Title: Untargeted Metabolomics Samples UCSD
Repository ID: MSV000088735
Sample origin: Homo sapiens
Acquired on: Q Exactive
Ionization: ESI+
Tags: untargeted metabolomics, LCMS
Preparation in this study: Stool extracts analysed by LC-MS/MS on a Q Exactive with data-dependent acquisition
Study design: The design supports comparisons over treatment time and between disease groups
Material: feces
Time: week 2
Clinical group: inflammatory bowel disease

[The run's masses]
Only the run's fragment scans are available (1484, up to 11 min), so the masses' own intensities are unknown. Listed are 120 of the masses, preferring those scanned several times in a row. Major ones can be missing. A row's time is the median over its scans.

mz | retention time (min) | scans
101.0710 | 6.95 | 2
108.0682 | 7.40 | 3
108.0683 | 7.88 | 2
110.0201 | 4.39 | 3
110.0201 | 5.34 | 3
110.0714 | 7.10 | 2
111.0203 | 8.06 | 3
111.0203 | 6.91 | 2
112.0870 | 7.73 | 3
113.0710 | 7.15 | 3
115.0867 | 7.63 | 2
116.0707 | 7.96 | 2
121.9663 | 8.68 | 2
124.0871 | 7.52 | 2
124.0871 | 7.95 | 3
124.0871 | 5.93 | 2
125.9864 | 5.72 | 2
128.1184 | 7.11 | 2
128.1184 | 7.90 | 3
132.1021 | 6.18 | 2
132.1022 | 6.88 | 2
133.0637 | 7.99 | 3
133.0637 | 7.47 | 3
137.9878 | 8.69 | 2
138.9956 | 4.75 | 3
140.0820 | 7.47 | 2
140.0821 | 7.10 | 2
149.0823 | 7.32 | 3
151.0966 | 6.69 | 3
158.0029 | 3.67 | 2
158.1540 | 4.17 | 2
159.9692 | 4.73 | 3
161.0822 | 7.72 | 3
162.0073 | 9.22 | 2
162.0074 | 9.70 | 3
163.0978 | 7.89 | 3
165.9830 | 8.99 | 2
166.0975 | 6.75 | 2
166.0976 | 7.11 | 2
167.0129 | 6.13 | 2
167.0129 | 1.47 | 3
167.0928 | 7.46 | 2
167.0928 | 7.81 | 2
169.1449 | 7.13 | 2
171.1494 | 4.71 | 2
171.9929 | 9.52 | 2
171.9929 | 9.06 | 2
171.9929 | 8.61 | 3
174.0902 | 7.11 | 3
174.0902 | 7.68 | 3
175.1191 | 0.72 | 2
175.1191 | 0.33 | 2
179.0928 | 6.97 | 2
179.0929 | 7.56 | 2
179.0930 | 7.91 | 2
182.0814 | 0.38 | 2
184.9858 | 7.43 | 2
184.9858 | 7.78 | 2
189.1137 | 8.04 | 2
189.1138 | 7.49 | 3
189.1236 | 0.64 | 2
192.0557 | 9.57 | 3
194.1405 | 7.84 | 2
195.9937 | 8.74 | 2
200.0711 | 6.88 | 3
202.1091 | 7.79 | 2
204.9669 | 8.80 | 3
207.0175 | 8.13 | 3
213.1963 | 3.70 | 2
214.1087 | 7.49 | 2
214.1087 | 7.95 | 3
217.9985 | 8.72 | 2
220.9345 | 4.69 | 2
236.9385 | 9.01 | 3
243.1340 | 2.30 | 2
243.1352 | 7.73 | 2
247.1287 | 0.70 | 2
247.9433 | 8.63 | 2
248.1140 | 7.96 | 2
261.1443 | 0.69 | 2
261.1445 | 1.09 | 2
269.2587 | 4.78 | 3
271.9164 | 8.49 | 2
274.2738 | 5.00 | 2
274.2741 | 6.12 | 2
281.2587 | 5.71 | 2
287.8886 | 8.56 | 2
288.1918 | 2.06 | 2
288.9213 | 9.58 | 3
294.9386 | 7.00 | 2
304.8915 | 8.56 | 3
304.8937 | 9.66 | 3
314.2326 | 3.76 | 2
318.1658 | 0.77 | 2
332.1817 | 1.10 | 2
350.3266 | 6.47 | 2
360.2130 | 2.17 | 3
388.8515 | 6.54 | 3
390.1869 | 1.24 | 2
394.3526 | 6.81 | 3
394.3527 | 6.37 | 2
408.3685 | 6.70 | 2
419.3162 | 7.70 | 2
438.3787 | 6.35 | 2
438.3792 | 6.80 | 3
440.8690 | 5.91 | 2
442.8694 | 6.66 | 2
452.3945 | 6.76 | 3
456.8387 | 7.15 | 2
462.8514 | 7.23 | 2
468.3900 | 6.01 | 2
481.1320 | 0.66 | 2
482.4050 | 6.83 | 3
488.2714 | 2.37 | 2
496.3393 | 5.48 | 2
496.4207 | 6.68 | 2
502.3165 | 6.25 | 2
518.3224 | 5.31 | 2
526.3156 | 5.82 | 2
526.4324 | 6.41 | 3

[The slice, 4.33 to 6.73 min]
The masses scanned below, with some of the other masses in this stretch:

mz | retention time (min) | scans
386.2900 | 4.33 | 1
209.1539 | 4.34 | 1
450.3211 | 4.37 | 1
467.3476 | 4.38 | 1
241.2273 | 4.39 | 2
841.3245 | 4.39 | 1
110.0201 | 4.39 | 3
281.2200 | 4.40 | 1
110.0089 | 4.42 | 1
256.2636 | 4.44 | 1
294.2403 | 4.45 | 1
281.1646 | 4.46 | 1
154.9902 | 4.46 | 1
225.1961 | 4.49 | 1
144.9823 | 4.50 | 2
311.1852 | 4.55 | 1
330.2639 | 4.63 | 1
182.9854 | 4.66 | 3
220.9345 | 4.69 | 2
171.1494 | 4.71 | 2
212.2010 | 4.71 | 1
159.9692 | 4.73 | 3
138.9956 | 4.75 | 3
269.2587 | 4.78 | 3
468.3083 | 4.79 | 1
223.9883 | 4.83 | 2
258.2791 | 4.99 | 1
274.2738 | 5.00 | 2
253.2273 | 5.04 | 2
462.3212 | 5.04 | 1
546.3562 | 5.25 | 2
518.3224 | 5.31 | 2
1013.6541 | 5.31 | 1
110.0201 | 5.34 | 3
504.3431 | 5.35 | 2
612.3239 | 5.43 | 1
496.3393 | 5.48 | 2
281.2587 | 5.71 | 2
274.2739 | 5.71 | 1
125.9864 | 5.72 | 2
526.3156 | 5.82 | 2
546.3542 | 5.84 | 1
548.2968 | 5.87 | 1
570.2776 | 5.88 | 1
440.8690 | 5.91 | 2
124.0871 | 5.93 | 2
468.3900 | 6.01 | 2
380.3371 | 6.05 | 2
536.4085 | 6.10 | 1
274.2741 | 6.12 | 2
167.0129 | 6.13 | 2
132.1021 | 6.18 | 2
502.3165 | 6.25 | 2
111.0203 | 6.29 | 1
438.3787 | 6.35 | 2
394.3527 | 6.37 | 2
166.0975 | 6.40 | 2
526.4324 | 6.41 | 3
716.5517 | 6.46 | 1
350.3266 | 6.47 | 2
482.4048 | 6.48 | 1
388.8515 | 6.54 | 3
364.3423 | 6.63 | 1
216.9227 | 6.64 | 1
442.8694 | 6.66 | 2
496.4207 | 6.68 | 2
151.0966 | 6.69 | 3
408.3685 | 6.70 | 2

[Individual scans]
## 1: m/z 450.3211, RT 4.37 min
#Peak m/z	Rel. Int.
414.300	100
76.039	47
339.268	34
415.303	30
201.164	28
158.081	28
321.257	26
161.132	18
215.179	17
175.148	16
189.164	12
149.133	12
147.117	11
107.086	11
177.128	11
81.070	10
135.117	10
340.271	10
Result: Likely glycodeoxycholic acid, CC(CCC(=O)NCC(=O)O)C1CCC2C3CCC4CC(O)CCC4(C)C3CC(O)C12C or a close isomer (C26H43NO5, [M+H]+). Confidence 0.79. Class: Steroids and steroid derivatives. This scan alone may not settle the call.
Possible structures for C26H43NO5 [M+H]+ (probability): glycodeoxycholic acid, CC(CCC(=O)NCC(=O)O)C1CCC2C3CCC4CC(O)CCC4(C)C3CC(O)C12C 25% | none of these 75%
Peaks: m/z 414.300 C26H40NO3+ | m/z 339.268 C24H35O+ | m/z 321.257 C24H33+ | m/z 215.179 C16H23+ | m/z 201.164 C15H21+ | m/z 189.164 C14H21+ | m/z 177.128 C12H17O+ | m/z 175.148 C13H19+ | m/z 161.132 C12H17+ | m/z 158.081 C7H12NO3+ | m/z 149.133 C11H17+ | m/z 147.117 C11H15+ | m/z 135.117 C10H15+ | m/z 107.086 C8H11+ | m/z 81.070 C6H9+ | m/z 76.039 C2H6NO2+

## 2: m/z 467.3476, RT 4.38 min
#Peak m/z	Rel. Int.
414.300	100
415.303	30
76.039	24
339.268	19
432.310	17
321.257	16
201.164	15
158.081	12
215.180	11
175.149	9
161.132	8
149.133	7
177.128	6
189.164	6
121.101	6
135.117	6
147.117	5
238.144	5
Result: Comes out with scan 1, and together they fit one molecule, C26H43NO5, as [M+H]+ there and [M+NH4]+ here. Going by this scan only: Likely Glycoursodeoxycholic acid, CC(CCC(=O)NCC(=O)O)C1CCC2C3C(O)CC4CC(O)CCC4(C)C3CCC12C or a close isomer (C26H43NO5, [M+NH4]+). Confidence 0.83. Class: Steroids and steroid derivatives.
Peaks: m/z 432.310 C26H42NO4+ | m/z 414.300 C26H40NO3+ | m/z 339.268 C24H35O+ | m/z 321.257 C24H33+ | m/z 238.144 C13H20NO3+ | m/z 215.180 C16H23+ | m/z 201.164 C15H21+ | m/z 189.164 C14H21+ | m/z 177.128 C12H17O+ | m/z 175.149 C13H19+ | m/z 161.132 C12H17+ | m/z 158.081 C7H12NO3+ | m/z 149.133 C11H17+ | m/z 147.117 C11H15+ | m/z 135.117 C10H15+ | m/z 121.101 C9H13+ | m/z 76.039 C2H6NO2+

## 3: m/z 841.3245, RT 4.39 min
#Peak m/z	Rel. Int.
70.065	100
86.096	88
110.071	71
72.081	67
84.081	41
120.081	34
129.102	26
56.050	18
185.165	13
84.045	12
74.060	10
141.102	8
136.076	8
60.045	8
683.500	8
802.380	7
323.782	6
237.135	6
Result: Low-mass fragments fit 141.102 C7H13N2O+, 136.076 C8H10NO+, 129.102 C6H13N2O+, 120.081 C8H10N+, 110.071 C5H8N3+, 86.096 C5H12N+, 84.081 C5H10N+, 84.045 C4H6NO+, 74.060 C3H8NO+, 72.081 C4H10N+, 70.065 C4H8N+, 60.045 C2H6NO+, 56.050 C3H6N+.

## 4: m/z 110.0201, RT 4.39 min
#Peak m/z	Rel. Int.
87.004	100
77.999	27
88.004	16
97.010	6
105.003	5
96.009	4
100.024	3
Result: Likely inorganic or metal-containing ion. Confidence 0.91.

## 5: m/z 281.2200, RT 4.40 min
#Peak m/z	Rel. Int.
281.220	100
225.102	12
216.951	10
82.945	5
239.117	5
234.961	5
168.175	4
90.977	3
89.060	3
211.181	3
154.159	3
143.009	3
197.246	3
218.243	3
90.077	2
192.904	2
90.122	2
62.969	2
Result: Low-mass fragments fit 168.175 C11H22N+, 154.159 C10H20N+, 89.060 C4H9O2+.

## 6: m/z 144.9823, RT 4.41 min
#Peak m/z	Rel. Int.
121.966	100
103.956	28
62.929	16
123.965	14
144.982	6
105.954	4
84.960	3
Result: Likely inorganic or metal-containing ion. Confidence 0.80.

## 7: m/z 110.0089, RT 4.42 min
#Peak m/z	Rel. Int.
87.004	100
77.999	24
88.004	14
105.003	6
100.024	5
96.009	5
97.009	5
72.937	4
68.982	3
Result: Likely magnesium adduct ion: MgC3H4NO2+. Confidence 0.94.

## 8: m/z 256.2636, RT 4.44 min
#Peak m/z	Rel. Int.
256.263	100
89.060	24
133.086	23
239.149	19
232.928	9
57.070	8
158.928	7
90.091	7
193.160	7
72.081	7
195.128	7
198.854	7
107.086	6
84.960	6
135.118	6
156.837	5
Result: Tentative composition C16H34NO+. This spectrum alone may not be enough to confirm it.

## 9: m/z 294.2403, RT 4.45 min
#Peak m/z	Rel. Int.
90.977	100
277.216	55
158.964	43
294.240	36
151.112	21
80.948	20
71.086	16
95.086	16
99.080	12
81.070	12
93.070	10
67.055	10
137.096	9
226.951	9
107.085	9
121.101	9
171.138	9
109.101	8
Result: Ion formula C16H33NNaO2+; adduct and structure open. This ion alone may not settle the call.

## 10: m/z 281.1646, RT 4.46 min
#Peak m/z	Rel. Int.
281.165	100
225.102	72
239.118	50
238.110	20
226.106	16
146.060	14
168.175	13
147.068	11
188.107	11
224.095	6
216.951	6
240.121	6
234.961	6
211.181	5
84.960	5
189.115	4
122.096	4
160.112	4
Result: Tentative composition C18H21N2O+. Confidence 0.73.
Peaks: m/z 281.165 precursor | m/z 239.118 C15H15N2O+ | m/z 238.110 C15H14N2O+• | m/z 225.102 C14H13N2O+ | m/z 188.107 C12H14NO+ | m/z 160.112 C11H14N+ | m/z 147.068 C9H9NO+• | m/z 146.060 C9H8NO+ | m/z 122.096 C8H12N+

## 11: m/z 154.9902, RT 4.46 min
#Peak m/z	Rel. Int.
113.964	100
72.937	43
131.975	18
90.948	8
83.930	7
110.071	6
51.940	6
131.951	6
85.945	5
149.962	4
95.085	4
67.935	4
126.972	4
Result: Likely inorganic or metal-containing ion. Confidence 0.80.

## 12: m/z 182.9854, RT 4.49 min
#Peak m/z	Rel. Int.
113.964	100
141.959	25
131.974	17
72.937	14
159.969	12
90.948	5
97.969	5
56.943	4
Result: Likely inorganic or metal-containing ion. Confidence 0.80.

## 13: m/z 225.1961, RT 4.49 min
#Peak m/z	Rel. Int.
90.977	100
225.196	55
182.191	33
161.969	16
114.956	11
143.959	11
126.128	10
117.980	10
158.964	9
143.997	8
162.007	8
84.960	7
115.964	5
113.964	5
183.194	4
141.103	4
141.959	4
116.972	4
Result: Tentative composition C13H25N2O+. This spectrum alone may not be enough to confirm it. Some main peaks are unassigned, so the spectrum may be mixed.

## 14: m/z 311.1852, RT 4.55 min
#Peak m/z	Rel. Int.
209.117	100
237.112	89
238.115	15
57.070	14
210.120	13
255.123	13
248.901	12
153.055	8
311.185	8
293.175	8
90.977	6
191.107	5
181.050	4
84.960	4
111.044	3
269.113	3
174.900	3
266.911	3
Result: Likely formula C17H26O5 ([M+H]+, ion C17H27O5+). Confidence 0.80.
Peaks: m/z 311.185 precursor | m/z 293.175 C17H25O4+ | m/z 255.123 C13H19O5+ | m/z 237.112 C13H17O4+ | m/z 209.117 C12H17O3+ | m/z 191.107 C12H15O2+ | m/z 181.050 C9H9O4+ | m/z 153.055 C8H9O3+ | m/z 57.070 C4H9+

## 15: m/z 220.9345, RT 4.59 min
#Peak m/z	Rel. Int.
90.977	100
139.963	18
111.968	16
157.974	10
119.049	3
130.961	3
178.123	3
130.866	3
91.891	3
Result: Likely inorganic or metal-containing ion. Confidence 0.80.

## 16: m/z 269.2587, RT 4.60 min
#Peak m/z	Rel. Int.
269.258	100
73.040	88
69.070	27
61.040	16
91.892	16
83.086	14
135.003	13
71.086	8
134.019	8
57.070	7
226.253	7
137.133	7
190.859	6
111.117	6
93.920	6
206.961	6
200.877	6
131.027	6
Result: Likely formula C16H32N2O ([M+H]+, ion C16H33N2O+). Confidence 0.78.
Peaks: m/z 269.258 precursor | m/z 226.253 C15H32N+ | m/z 137.133 C10H17+ | m/z 111.117 C8H15+ | m/z 83.086 C6H11+ | m/z 73.040 C2H5N2O+ | m/z 71.086 C5H11+ | m/z 69.070 C5H9+ | m/z 57.070 C4H9+

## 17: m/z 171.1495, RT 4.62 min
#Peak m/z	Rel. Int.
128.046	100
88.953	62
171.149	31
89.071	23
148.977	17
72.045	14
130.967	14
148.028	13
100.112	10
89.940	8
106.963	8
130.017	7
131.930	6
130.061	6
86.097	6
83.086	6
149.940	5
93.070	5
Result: Tentative composition C9H19N2O+. This spectrum alone may not be enough to confirm it. Some main peaks are unassigned, so the spectrum may be mixed.

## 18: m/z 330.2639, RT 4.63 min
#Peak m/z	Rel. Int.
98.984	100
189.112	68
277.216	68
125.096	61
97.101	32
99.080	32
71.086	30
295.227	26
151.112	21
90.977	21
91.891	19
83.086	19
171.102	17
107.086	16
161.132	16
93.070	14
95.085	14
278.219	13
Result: Likely formula C18H32O4 ([M+NH4]+, ion C18H36NO4+). Confidence 0.94.
Peaks: m/z 295.227 C18H31O3+ | m/z 277.216 C18H29O2+ | m/z 189.112 C9H17O4+ | m/z 171.102 C9H15O3+ | m/z 161.132 C12H17+ | m/z 151.112 C10H15O+ | m/z 125.096 C8H13O+ | m/z 107.086 C8H11+ | m/z 99.080 C6H11O+ | m/z 97.101 C7H13+ | m/z 95.085 C7H11+ | m/z 93.070 C7H9+ | m/z 83.086 C6H11+ | m/z 71.086 C5H11+

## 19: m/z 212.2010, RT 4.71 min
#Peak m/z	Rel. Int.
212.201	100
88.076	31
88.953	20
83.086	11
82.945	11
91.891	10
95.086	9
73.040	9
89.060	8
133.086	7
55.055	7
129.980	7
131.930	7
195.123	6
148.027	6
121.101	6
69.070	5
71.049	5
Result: Ion formula C13H26NO+; adduct and structure open. This scan alone may not settle the call.

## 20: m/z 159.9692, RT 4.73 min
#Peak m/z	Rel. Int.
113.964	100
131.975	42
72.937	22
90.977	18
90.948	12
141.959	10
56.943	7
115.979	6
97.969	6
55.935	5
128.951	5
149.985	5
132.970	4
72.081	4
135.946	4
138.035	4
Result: Likely inorganic or metal-containing ion. Confidence 0.80.

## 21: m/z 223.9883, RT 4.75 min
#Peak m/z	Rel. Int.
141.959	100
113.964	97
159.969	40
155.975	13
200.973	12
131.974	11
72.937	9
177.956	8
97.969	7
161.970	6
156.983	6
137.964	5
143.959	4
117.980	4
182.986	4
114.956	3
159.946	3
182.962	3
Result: Likely inorganic or metal-containing ion. Confidence 0.80.

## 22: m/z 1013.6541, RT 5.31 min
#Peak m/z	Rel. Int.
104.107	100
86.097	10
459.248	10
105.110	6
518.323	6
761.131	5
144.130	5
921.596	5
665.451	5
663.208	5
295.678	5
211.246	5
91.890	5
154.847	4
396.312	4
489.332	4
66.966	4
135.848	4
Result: Likely the lipid LPC 16:0 (C24H50NO7P, [2M+Na]+). This ion alone may not settle the call. Confidence 0.84.
Peaks: m/z 396.312 C23H42NO4+ | m/z 104.107 C5H14NO+ | m/z 86.097 C5H12N+

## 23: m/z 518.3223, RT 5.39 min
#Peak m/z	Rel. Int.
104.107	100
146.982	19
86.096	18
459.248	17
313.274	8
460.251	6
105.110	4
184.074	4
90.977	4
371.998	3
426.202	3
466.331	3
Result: Elutes with scan 22, and together they fit one molecule, C24H50NO7P, as [2M+Na]+ there and [M+Na]+ here. Lipid LPC 16:0 (C24H50NO7P, [M+Na]+), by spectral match. Class: lysophosphatidylcholine.
Peaks: m/z 459.248 C21H41NaO7P+ | m/z 313.274 C19H37O3+ | m/z 146.982 C2H5NaO4P+ | m/z 104.107 C5H14NO+ | m/z 86.096 C5H12N+

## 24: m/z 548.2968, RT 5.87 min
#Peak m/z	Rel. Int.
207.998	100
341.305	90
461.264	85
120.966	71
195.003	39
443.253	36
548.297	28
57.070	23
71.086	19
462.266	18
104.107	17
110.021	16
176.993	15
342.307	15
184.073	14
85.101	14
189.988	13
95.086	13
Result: Tentatively the lipid LPS 18:0 (C24H48NO9P, [M+Na]+). Confidence 0.66.
Peaks: m/z 548.297 precursor | m/z 461.264 C21H43NaO7P+ | m/z 443.253 C21H41NaO6P+ | m/z 341.305 C21H41O3+ | m/z 207.998 C3H8NNaO6P+ | m/z 195.003 C3H9NaO6P+ | m/z 189.988 C3H6NNaO5P+ | m/z 176.993 C3H7NaO5P+ | m/z 110.021 C3H5NNaO2+ | m/z 104.107 C5H14NO+ | m/z 95.086 C7H11+ | m/z 85.101 C6H13+ | m/z 71.086 C5H11+ | m/z 57.070 C4H9+

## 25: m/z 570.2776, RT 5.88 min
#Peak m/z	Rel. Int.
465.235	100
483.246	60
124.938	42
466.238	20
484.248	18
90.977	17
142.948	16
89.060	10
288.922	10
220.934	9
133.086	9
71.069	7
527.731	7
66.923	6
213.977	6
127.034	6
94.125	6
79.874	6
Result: Elutes with scan 24, and the two masses fit one molecule, C24H48NO9P, as [M+Na]+ there and [M+2Na-H]+ here. From this scan alone: Low-mass fragments fit 133.086 C6H13O3+, 89.060 C4H9O2+.

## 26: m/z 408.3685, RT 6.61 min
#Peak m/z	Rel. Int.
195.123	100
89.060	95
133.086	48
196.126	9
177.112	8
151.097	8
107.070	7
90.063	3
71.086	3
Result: Tentatively 2-[2-[2-(2-tetradecoxyethoxy)ethoxy]ethoxy]ethanol, CCCCCCCCCCCCCCOCCOCCOCCOCCO or a related isomer (C22H46O5, [M+NH4]+). Confidence 0.64. Class: Organooxygen compounds.
Peaks: m/z 195.123 C8H19O5+ | m/z 151.097 C6H15O4+ | m/z 107.070 C4H11O3+

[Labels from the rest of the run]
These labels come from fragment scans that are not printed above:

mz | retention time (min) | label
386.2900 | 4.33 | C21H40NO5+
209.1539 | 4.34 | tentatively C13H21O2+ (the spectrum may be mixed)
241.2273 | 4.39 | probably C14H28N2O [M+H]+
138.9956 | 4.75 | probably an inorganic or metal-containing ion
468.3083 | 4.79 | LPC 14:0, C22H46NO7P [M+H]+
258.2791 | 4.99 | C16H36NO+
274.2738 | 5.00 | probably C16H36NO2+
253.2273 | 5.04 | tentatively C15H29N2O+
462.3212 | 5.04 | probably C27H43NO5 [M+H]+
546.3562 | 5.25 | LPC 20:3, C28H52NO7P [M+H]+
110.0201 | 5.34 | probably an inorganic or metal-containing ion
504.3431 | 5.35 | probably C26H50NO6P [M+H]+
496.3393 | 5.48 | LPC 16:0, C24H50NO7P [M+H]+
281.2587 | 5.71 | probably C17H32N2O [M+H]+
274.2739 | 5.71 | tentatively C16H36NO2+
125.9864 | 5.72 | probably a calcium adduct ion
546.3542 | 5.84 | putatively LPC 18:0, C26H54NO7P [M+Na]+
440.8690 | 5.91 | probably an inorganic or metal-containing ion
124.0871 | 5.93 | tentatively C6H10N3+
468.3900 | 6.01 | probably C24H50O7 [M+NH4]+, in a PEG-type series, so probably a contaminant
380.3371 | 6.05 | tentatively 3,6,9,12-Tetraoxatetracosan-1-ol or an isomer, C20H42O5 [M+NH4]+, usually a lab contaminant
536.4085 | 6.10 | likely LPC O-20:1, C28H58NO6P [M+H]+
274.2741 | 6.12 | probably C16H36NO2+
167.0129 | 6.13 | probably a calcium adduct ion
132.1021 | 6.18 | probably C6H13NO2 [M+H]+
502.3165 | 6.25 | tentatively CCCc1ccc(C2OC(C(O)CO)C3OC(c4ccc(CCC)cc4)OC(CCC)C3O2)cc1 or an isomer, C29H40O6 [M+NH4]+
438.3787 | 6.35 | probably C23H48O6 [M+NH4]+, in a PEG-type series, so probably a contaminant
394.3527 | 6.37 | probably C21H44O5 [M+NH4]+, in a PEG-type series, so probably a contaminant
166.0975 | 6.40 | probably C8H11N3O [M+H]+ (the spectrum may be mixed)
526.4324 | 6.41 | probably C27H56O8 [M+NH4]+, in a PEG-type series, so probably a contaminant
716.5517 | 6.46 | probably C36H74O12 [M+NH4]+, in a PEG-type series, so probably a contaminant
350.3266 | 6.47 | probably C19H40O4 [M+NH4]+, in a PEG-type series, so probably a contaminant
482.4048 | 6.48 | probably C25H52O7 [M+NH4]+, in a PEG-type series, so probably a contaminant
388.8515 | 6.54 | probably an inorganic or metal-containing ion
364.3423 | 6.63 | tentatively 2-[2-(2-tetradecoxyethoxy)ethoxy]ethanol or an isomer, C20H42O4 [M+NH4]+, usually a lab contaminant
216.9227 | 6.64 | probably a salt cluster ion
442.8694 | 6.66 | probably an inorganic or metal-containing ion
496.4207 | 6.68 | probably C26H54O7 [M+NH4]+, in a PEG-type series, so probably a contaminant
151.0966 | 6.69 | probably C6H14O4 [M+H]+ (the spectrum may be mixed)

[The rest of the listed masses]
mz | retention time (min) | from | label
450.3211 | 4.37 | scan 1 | likely glycodeoxycholic acid or an isomer, C26H43NO5 [M+H]+
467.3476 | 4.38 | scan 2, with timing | likely Glycoursodeoxycholic acid or an isomer, C26H43NO5 [M+NH4]+, though it may just be [M+NH4]+ of the molecule that gives 450.3211 (likely glycodeoxycholic acid or an isomer)
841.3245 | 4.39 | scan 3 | no label
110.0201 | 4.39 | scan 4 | probably an inorganic or metal-containing ion
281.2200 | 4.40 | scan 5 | no label
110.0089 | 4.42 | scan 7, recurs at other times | probably a magnesium adduct ion (perhaps background, or a peak's tail)
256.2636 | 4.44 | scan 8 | tentatively C16H34NO+
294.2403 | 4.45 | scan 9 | probably C16H33NNaO2+
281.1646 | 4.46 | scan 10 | tentatively C18H21N2O+
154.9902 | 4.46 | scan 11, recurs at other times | probably an inorganic or metal-containing ion (perhaps background, or a peak's tail)
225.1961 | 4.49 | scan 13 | tentatively C13H25N2O+ (the spectrum may be mixed)
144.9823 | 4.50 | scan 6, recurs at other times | probably an inorganic or metal-containing ion (perhaps background, or a peak's tail)
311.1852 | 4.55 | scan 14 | probably C17H26O5 [M+H]+
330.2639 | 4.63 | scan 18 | probably C18H32O4 [M+NH4]+
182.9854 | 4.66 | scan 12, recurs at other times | probably an inorganic or metal-containing ion (perhaps background, or a peak's tail)
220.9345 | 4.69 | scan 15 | probably an inorganic or metal-containing ion
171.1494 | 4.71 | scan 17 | tentatively C9H19N2O+ (the spectrum may be mixed)
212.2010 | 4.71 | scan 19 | probably C13H26NO+
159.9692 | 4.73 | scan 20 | probably an inorganic or metal-containing ion
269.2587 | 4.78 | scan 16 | probably C16H32N2O [M+H]+
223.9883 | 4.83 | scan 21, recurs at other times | probably an inorganic or metal-containing ion (perhaps background, or a peak's tail)
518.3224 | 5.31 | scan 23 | putatively LPC 16:0, C24H50NO7P [M+Na]+
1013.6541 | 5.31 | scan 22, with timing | probably [2M+Na]+ of the molecule that gives 518.3224 (putatively LPC 16:0)
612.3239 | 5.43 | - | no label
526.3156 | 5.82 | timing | probably [M+H]+ of the molecule that gives 548.2968 (tentatively LPS 18:0)
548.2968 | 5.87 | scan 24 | tentatively LPS 18:0, C24H48NO9P [M+Na]+
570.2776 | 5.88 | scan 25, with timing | probably [M+2Na-H]+ of the molecule that gives 548.2968 (tentatively LPS 18:0)
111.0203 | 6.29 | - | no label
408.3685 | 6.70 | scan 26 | tentatively 2-[2-[2-(2-tetradecoxyethoxy)ethoxy]ethoxy]ethanol or an isomer, C22H46O5 [M+NH4]+, usually a lab contaminant

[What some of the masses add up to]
- At 5.31 min, 2 masses probably come from one molecule, putatively LPC 16:0 (C24H50NO7P): 518.3224 [M+Na]+ and 1013.6541 [2M+Na]+.
- At 5.87 min, 3 masses probably come from one molecule, tentatively LPS 18:0 (C24H48NO9P): 548.2968 [M+Na]+, 526.3156 [M+H]+ and 570.2776 [M+2Na-H]+.